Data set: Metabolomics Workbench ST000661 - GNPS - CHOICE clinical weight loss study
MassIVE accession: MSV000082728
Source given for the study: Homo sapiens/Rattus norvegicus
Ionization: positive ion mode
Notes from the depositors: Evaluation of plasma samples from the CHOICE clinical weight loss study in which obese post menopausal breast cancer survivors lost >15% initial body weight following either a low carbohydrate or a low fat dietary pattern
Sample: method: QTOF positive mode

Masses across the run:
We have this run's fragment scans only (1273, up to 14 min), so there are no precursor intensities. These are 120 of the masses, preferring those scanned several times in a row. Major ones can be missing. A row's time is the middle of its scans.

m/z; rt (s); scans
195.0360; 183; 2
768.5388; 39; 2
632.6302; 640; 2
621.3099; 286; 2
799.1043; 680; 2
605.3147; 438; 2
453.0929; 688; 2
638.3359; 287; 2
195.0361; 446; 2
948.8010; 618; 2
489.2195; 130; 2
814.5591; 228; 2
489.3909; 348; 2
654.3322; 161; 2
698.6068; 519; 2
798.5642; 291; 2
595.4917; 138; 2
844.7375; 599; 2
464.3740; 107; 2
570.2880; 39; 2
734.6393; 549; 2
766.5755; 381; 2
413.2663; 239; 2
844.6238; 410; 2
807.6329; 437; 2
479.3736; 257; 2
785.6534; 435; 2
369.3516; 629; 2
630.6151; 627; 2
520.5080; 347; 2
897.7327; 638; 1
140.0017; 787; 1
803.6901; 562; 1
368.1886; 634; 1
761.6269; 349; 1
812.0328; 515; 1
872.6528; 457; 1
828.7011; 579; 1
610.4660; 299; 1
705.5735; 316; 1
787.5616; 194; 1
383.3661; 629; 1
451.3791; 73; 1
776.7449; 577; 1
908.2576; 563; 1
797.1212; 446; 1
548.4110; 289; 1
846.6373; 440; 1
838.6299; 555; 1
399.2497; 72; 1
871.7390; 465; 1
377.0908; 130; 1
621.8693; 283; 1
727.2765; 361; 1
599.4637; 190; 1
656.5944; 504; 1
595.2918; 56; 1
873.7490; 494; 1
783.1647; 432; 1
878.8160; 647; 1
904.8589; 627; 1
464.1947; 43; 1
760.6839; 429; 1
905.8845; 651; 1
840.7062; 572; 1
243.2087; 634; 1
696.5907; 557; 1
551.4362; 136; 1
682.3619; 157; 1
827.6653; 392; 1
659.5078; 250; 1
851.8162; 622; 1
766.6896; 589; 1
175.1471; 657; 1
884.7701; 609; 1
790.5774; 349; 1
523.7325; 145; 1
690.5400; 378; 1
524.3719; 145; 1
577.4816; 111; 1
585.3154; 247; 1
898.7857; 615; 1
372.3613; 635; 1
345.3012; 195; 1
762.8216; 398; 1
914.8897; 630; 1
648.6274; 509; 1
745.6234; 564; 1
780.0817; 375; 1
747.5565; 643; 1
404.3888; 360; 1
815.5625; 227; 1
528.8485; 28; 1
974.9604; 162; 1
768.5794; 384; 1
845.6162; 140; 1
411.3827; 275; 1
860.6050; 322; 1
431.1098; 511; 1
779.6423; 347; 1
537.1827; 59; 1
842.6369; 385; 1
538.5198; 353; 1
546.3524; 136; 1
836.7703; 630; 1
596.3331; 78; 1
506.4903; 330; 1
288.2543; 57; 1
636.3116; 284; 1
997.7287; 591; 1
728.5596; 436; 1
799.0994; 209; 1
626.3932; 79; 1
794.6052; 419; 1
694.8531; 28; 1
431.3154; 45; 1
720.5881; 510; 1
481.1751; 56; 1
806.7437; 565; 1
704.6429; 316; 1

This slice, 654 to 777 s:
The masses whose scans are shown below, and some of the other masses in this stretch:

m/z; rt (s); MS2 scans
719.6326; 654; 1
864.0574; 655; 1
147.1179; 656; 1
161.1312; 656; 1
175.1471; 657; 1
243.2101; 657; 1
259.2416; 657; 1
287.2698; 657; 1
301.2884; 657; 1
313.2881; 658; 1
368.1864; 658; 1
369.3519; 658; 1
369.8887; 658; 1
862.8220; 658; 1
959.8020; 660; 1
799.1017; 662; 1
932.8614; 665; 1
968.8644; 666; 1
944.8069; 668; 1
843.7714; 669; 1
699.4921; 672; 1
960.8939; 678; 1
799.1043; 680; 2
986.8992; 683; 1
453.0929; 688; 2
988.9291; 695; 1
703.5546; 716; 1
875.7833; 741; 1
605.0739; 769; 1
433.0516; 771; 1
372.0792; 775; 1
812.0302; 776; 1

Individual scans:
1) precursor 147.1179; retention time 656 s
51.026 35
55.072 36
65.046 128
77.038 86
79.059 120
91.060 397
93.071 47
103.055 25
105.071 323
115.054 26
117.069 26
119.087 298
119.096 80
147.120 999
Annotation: Precursor loses C2H4 to 119.087, C3H6 to 105.071. By mass alone: 117.069 C9H9+, 105.071 C8H9+, 103.055 C8H7+, 77.038 C6H5+.

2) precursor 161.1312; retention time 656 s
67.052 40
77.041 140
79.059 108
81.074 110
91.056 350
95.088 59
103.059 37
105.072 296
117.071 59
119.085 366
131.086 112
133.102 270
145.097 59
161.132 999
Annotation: Precursor loses C3H6 to 119.085. By mass alone: 131.086 C10H11+.

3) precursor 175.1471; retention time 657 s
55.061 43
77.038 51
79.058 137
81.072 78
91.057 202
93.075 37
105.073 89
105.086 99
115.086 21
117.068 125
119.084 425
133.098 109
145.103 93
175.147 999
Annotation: Composition C13H19+; not identified further. A better scan would help confirm this.

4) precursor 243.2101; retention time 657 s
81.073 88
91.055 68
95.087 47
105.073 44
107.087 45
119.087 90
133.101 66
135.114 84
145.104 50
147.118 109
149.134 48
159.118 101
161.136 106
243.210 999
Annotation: Composition C18H27+; not identified further. A better scan would help confirm this.

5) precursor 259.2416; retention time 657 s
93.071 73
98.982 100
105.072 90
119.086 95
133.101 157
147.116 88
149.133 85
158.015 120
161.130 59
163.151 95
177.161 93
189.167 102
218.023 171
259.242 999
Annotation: Tentative composition C19H31+.

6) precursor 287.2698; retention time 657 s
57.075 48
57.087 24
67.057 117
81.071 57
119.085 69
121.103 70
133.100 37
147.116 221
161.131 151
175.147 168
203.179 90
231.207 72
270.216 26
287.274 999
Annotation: Precursor loses C4H8 to 231.207. By mass alone: 81.071 C6H9+.

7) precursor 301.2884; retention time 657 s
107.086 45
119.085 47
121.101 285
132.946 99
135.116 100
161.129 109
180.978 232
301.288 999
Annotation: Tentative composition C22H37+.

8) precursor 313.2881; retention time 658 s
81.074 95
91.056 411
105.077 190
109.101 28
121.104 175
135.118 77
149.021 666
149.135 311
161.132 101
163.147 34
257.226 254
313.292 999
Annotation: Precursor loses C4H8 to 257.226. By mass alone: 161.132 C12H17+.

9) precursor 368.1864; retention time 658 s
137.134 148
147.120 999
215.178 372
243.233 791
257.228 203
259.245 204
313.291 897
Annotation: Tentative composition C22H26NO4+. A better scan would help confirm this. Much of the strong signal is not assigned to this ion.

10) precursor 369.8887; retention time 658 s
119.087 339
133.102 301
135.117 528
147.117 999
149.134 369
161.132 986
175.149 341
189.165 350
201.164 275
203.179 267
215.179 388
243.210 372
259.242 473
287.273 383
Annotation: By mass alone: 161.132 C12H17+, 147.117 C11H15+, 135.117 C10H15+.

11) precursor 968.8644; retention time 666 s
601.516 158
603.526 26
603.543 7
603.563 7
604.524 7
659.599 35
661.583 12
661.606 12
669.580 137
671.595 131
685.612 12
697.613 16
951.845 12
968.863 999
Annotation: Composition C60H115NNaO6+; not identified further. This ion alone may not settle the call. Estimated probability 0.95.
Peak assignments: m/z 968.863 C60H115NNaO6+ precursor; m/z 697.613 C44H82NaO4+; m/z 669.580 C42H78NaO4+; m/z 659.599 C43H79O4+; m/z 601.516 C37H70NaO4+

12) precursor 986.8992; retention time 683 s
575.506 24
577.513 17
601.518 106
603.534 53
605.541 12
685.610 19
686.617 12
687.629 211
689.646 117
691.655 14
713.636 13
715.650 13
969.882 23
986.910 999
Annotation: Tentative composition C63H118NO6+.

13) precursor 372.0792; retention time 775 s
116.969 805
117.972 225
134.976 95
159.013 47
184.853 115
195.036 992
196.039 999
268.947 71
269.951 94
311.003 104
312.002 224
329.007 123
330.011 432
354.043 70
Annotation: Unassigned.

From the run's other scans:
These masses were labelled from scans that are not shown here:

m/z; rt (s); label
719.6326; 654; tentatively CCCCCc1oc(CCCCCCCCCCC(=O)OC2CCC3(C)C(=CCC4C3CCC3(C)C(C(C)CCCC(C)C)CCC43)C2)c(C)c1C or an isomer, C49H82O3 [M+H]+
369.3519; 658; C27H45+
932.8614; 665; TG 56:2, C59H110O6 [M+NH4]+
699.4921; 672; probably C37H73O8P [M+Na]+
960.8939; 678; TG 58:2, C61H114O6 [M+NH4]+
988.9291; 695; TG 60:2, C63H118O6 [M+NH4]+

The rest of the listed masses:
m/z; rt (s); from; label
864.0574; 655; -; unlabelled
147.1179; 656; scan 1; unlabelled
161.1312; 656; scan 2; unlabelled
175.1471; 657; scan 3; probably C13H19+
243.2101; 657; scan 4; probably C18H27+
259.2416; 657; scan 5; tentatively C19H31+
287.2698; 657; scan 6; unlabelled
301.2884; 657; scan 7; tentatively C22H37+
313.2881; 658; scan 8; unlabelled
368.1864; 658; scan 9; tentatively C22H26NO4+ (the spectrum may be mixed)
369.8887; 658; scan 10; unlabelled
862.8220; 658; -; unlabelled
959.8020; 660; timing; probably [M+2Na-H]+ of the molecule that gives 932.8614 (TG 56:2)
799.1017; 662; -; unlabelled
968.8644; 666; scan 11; probably C60H115NNaO6+
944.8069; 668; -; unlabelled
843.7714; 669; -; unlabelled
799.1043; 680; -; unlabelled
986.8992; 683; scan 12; perhaps an isotope peak of C63H118NO6+
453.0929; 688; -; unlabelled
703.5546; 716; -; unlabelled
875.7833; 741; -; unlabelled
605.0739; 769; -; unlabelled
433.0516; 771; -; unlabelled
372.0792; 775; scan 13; unlabelled
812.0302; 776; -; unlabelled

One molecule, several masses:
- At 665 s, 2 masses probably come from one molecule, TG 56:2 (C59H110O6): 932.8614 [M+NH4]+ and 959.8020 [M+2Na-H]+.